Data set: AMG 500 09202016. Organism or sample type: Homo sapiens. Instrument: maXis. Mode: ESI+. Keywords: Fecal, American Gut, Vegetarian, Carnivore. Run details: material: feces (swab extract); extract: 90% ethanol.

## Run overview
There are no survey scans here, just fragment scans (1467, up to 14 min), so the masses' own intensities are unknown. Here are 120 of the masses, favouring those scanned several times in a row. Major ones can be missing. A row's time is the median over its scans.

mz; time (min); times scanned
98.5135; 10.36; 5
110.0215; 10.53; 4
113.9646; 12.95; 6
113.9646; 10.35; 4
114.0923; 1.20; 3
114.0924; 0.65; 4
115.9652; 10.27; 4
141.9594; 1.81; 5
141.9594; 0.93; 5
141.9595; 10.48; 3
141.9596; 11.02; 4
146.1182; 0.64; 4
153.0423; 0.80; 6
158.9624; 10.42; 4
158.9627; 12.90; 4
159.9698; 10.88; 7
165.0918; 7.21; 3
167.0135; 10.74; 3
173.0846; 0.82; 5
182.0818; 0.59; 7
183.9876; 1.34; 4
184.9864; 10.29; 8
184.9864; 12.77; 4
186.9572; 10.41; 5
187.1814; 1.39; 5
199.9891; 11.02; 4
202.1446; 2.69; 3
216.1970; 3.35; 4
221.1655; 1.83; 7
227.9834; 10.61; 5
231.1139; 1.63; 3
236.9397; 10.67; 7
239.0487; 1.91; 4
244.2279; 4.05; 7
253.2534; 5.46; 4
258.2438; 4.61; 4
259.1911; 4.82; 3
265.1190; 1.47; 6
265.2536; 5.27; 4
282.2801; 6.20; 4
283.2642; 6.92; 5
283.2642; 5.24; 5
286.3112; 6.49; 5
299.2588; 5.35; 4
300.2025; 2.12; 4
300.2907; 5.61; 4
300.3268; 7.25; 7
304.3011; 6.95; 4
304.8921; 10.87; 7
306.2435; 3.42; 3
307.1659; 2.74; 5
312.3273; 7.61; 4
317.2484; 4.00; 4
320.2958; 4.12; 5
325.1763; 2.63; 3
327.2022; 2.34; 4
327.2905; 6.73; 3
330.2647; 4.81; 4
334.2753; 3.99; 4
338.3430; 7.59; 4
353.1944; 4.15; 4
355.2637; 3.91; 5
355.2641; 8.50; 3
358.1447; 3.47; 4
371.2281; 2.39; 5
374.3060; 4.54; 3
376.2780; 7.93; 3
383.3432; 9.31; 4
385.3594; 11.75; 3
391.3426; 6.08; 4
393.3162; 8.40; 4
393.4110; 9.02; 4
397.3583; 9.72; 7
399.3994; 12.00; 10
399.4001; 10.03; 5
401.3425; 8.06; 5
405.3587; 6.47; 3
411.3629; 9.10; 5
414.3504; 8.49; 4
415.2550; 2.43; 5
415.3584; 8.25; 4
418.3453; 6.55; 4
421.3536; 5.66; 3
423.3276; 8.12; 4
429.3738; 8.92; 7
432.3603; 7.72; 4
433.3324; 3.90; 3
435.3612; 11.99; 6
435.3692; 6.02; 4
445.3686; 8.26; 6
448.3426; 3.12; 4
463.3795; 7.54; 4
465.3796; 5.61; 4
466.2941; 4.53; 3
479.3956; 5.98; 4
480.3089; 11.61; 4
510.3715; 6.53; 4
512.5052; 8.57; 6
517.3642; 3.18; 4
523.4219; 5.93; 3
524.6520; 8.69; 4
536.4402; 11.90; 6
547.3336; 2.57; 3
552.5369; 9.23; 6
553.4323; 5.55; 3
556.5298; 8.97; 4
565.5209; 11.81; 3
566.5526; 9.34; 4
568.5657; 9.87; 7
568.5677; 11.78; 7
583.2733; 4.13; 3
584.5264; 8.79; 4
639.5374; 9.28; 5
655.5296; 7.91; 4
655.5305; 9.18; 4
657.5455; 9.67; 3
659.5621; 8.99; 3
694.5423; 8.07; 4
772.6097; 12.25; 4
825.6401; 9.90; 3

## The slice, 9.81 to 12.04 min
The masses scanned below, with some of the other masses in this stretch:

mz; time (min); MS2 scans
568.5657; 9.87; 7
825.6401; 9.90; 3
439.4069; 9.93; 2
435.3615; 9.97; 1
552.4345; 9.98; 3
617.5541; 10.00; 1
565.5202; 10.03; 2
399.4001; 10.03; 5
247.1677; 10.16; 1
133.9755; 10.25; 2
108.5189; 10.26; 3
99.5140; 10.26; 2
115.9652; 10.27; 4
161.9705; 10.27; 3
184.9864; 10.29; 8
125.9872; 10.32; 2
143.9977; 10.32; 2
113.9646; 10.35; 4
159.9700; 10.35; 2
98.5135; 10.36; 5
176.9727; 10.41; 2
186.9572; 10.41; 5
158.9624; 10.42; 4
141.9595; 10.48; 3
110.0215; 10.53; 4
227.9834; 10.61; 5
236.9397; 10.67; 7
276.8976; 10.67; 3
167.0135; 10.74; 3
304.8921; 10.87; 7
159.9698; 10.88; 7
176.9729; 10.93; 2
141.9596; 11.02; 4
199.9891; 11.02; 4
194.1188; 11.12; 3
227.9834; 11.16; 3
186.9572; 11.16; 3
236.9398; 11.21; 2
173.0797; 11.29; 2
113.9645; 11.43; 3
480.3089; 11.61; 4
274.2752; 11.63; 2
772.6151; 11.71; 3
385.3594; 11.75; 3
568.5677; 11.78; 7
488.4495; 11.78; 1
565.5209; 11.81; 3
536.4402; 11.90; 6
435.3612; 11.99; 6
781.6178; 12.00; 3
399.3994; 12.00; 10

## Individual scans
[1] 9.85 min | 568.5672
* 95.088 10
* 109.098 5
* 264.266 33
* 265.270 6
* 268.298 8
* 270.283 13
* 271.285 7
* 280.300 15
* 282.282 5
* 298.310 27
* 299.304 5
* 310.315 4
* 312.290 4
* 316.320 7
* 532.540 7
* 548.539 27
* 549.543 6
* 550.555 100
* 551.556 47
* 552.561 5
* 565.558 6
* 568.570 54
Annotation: The ion is C36H74NO3+. A better scan would help confirm this.

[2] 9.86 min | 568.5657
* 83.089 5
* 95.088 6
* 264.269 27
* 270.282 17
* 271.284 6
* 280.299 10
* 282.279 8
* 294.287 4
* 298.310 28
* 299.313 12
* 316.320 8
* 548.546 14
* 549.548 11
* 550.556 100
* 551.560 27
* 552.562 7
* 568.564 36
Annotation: The ion is C36H74NO3+. A better scan would help confirm this. (p = 0.90).
Peak assignments:
- m/z 568.564 C36H74NO3+ precursor
- m/z 550.556 C36H72NO2+
- m/z 270.282 C17H36NO+
- m/z 264.269 C18H34N+

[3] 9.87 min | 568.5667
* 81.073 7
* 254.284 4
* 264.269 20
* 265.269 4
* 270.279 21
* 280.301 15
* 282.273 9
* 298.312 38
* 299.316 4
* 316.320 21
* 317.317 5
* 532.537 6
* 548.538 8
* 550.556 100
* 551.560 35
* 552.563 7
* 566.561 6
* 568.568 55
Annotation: The ion is C36H74NO3+. A better scan would help confirm this. (p = 0.93).
Peak assignments:
- m/z 568.568 C36H74NO3+ precursor
- m/z 550.556 C36H72NO2+
- m/z 298.312 C19H40NO+
- m/z 280.301 C19H38N+
- m/z 264.269 C18H34N+
- m/z 254.284 C17H36N+

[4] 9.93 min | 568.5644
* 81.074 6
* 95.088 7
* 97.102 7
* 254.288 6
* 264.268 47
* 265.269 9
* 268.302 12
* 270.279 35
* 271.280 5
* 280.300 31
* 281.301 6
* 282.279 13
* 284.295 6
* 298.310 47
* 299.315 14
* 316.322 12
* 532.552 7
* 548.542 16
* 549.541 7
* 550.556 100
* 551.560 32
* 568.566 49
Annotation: Likely the lipid Cer 36:0;O2 (C36H73NO3, [M+H]+).

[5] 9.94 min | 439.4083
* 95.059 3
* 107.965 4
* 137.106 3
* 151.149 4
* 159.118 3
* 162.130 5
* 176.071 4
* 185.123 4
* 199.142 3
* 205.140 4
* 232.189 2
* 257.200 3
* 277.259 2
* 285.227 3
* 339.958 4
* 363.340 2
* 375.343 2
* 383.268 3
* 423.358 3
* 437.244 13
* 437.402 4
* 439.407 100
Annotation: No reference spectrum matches. Formula: undetermined. Fragments with one fitting formula: 162.130 C11H16N+, 159.118 C12H15+, 151.149 C11H19+.

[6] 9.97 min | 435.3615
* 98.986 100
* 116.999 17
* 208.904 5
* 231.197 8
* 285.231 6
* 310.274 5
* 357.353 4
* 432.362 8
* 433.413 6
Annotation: Likely formula C24H51O4P ([M+H]+, ion C24H52O4P+). (p = 0.88). Likely class: Organic phosphoric acids and derivatives.
Peak assignments:
- m/z 98.986 H4O4P+

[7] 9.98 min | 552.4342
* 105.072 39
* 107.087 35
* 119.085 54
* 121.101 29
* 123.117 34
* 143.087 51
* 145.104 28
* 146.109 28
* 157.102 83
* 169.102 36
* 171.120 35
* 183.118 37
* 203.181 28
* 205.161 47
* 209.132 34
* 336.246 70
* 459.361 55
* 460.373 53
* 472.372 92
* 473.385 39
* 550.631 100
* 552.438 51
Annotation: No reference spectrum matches. Formula: undetermined. Fragments with one fitting formula: 169.102 C13H13+, 157.102 C12H13+, 143.087 C11H11+, 123.117 C9H15+, 121.101 C9H13+, 107.087 C8H11+.

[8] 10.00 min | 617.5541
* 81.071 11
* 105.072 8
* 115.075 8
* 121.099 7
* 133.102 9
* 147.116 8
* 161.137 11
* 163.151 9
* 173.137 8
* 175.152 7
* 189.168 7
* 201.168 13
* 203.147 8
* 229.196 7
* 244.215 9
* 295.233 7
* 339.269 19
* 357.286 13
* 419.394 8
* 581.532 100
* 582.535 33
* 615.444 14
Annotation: Ion formula probably C40H73O4+. (p = 0.61).
Peak assignments:
- m/z 581.532 C40H69O2+
- m/z 339.269 C24H35O+
- m/z 229.196 C17H25+
- m/z 133.102 C10H13+
- m/z 115.075 C6H11O2+
- m/z 81.071 C6H9+

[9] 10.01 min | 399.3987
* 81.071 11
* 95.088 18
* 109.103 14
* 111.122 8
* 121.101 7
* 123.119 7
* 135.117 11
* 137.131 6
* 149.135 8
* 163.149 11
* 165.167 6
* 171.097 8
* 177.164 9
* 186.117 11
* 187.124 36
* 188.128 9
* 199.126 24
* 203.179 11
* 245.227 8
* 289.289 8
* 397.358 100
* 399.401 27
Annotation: The ion is C29H51+. A better scan would help confirm this. Some main peaks are unassigned, so the spectrum may be mixed.

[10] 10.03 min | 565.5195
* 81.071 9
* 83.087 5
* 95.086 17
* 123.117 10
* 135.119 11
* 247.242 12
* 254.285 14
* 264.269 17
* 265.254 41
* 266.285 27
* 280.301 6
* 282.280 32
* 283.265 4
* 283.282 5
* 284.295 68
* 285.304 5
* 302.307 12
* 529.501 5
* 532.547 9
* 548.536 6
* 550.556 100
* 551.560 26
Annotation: The ion is C36H69O4+. A better scan would help confirm this. Some main peaks are unassigned, so the spectrum may be mixed.

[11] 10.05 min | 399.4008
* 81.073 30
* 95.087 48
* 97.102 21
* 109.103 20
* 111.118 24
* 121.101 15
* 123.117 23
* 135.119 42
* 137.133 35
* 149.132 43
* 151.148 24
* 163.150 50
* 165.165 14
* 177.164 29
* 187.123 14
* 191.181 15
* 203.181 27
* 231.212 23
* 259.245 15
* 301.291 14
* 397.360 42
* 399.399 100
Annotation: The ion is C29H51+. (p = 0.92). Likely class: Steroids and steroid derivatives.
Peak assignments:
- m/z 399.399 C29H51+ precursor
- m/z 301.291 C22H37+
- m/z 231.212 C17H27+
- m/z 203.181 C15H23+
- m/z 191.181 C14H23+
- m/z 177.164 C13H21+
- m/z 165.165 C12H21+
- m/z 163.150 C12H19+
- m/z 151.148 C11H19+
- m/z 137.133 C10H17+
- m/z 123.117 C9H15+
- m/z 121.101 C9H13+
- m/z 111.118 C8H15+
- m/z 109.103 C8H13+
- m/z 97.102 C7H13+
- m/z 95.087 C7H11+

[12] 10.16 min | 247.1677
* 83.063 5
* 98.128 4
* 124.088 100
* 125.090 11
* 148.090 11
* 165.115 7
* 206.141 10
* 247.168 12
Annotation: The ion is C12H19N6+. A better scan would help confirm this. (p = 0.96).
Peak assignments:
- m/z 247.168 C12H19N6+ precursor
- m/z 206.141 C10H16N5+
- m/z 165.115 C8H13N4+
- m/z 124.088 C6H10N3+

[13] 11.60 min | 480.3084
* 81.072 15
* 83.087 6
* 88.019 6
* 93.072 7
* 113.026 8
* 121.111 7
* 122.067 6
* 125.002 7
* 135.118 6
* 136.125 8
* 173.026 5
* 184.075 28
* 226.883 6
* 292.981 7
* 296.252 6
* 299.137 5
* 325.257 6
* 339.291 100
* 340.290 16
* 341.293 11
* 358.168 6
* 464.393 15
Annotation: The ion is C23H47NO7P+. (p = 0.96).
Peak assignments:
- m/z 339.291 C21H39O3+
- m/z 184.075 C5H15NO4P+
- m/z 135.118 C10H15+
- m/z 83.087 C6H11+

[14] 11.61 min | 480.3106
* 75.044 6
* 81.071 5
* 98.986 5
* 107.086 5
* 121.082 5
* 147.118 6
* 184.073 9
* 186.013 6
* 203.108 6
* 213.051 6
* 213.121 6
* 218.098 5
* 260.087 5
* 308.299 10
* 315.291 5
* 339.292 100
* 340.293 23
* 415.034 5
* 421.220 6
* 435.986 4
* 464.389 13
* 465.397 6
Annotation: The ion is C23H47NO7P+. (p = 0.98). Likely class: Glycerophospholipids.
Peak assignments:
- m/z 339.292 C21H39O3+
- m/z 315.291 C19H39O3+
- m/z 203.108 C13H15O2+
- m/z 147.118 C11H15+
- m/z 107.086 C8H11+
- m/z 81.071 C6H9+
- m/z 75.044 C3H7O2+

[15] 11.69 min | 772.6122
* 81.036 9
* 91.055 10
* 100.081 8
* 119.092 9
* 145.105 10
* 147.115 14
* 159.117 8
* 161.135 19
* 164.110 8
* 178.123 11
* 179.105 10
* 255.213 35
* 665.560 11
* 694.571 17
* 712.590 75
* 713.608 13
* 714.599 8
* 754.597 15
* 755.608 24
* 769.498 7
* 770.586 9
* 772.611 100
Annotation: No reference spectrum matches. Formula: undetermined. Fragments with one fitting formula: 91.055 C7H7+.

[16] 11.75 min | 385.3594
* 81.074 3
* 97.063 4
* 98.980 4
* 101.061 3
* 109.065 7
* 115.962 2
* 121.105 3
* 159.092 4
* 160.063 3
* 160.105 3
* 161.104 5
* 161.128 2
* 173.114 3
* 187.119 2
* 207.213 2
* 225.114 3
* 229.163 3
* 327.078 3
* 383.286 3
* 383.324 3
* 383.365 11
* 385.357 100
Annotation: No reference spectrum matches. Formula: undetermined. Fragments with one fitting formula: 159.092 C10H11N2+, 101.061 C5H9O2+. Often a marker: 159.092 (tryptophan immonium); isomers are possible.

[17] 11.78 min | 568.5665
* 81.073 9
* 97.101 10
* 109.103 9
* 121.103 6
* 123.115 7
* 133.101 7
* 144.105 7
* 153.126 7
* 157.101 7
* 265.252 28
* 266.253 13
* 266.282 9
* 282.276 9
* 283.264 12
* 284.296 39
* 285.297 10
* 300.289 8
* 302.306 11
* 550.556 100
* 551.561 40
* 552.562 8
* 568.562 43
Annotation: Likely the lipid Cer 36:0;O2 (C36H73NO3, [M+H]+). (p = 0.89).
Peak assignments:
- m/z 550.556 C36H72NO2+
- m/z 302.306 C18H40NO2+
- m/z 284.296 C18H38NO+
- m/z 283.264 C18H35O2+
- m/z 133.101 C10H13+
- m/z 97.101 C7H13+

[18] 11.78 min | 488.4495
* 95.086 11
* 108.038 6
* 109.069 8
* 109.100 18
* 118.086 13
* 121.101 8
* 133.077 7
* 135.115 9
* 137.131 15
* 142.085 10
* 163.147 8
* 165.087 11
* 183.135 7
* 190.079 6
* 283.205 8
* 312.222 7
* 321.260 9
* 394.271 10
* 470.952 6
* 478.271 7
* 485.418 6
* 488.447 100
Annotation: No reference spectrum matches. Formula: undetermined. Fragments with one fitting formula: 121.101 C9H13+, 95.086 C7H11+.

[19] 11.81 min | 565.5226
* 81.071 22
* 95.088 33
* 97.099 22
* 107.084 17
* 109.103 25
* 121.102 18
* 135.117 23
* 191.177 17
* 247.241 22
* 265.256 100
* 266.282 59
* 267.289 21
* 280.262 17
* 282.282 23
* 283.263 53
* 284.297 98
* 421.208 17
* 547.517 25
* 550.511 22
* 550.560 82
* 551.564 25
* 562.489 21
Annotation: The ion is C36H69O4+. A better scan would help confirm this. Some main peaks are unassigned, so the spectrum may be mixed.

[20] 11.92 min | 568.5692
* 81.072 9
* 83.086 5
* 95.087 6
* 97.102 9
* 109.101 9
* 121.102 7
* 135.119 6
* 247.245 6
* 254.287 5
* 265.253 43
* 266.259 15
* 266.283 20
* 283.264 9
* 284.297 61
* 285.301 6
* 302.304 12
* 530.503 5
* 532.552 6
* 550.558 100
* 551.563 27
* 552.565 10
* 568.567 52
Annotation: Likely formula C36H73NO3 ([M+H]+, ion C36H74NO3+). (p = 0.93).
Peak assignments:
- m/z 568.567 C36H74NO3+ precursor
- m/z 550.558 C36H72NO2+
- m/z 284.297 C18H38NO+
- m/z 283.264 C18H35O2+
- m/z 265.253 C18H33O+
- m/z 254.287 C17H36N+
- m/z 247.245 C18H31+
- m/z 121.102 C9H13+
- m/z 109.101 C8H13+
- m/z 97.102 C7H13+
- m/z 95.087 C7H11+
- m/z 83.086 C6H11+

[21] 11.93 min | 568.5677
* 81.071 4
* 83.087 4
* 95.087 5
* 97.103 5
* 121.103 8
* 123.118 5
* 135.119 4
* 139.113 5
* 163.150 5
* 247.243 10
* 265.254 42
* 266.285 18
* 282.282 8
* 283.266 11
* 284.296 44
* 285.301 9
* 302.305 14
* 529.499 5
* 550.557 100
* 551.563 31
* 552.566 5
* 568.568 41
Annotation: Likely formula C36H73NO3 ([M+H]+, ion C36H74NO3+). (p = 0.93). Likely class: Sphingolipids.
Peak assignments:
- m/z 568.568 C36H74NO3+ precursor
- m/z 550.557 C36H72NO2+
- m/z 284.296 C18H38NO+
- m/z 283.266 C18H35O2+
- m/z 282.282 C18H36NO+
- m/z 266.285 C18H36N+
- m/z 265.254 C18H33O+
- m/z 247.243 C18H31+
- m/z 139.113 C9H15O+
- m/z 123.118 C9H15+
- m/z 83.087 C6H11+
- m/z 81.071 C6H9+

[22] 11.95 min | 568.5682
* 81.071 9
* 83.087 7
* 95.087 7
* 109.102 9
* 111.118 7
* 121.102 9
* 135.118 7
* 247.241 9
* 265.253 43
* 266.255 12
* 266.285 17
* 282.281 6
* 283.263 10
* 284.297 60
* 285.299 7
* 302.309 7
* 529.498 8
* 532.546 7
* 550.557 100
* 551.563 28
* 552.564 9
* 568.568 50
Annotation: Likely formula C36H73NO3 ([M+H]+, ion C36H74NO3+). (p = 0.93).
Peak assignments:
- m/z 568.568 C36H74NO3+ precursor
- m/z 550.557 C36H72NO2+
- m/z 532.546 C36H70NO+
- m/z 302.309 C18H40NO2+
- m/z 284.297 C18H38NO+
- m/z 282.281 C18H36NO+
- m/z 266.285 C18H36N+
- m/z 265.253 C18H33O+
- m/z 135.118 C10H15+
- m/z 121.102 C9H13+
- m/z 111.118 C8H15+
- m/z 109.102 C8H13+
- m/z 95.087 C7H11+
- m/z 83.087 C6H11+
- m/z 81.071 C6H9+

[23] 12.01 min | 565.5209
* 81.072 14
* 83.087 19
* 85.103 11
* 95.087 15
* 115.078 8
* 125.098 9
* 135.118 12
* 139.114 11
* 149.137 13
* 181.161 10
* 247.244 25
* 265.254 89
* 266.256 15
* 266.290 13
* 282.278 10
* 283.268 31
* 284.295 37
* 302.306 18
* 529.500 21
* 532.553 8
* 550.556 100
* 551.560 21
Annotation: The ion is C36H69O4+. A better scan would help confirm this. Some main peaks are unassigned, so the spectrum may be mixed.

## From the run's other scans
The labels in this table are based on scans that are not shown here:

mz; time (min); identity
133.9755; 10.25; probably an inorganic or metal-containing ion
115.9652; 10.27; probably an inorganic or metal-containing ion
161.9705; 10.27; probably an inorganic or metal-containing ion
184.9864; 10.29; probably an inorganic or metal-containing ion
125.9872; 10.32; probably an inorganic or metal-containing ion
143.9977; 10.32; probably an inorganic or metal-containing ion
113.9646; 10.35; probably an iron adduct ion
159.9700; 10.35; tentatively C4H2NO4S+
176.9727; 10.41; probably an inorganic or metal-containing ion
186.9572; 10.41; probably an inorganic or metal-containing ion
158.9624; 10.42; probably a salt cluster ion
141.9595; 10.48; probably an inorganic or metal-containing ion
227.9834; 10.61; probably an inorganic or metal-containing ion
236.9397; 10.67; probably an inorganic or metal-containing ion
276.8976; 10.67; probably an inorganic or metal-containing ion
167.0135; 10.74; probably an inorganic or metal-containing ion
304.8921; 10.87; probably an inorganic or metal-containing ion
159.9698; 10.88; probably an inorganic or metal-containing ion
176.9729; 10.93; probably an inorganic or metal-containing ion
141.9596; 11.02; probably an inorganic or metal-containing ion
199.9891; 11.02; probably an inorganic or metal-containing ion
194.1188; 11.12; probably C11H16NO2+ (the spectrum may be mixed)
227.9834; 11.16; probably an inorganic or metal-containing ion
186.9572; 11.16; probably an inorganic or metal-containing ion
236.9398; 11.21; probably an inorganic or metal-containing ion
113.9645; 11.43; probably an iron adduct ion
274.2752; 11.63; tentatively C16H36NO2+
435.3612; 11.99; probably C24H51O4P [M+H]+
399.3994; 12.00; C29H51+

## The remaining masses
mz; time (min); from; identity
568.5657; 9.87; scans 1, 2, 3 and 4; likely Cer 36:0;O2, C36H73NO3 [M+H]+
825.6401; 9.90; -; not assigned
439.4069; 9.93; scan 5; not assigned
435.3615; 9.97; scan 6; probably C24H51O4P [M+H]+
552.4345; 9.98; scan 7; not assigned
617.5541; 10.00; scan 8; tentatively C40H73O4+
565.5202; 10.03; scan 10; probably C36H69O4+ (the spectrum may be mixed)
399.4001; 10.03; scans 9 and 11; probably C29H51+ (the spectrum may be mixed)
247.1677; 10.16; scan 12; probably C12H19N6+
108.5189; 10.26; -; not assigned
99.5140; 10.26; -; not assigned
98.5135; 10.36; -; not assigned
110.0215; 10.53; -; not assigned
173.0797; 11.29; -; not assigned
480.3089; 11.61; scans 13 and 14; C23H47NO7P+
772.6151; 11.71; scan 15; not assigned
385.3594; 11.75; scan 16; not assigned
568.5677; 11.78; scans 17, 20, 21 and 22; likely Cer 36:0;O2, C36H73NO3 [M+H]+
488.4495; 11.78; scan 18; not assigned
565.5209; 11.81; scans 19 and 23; probably C36H69O4+ (the spectrum may be mixed)
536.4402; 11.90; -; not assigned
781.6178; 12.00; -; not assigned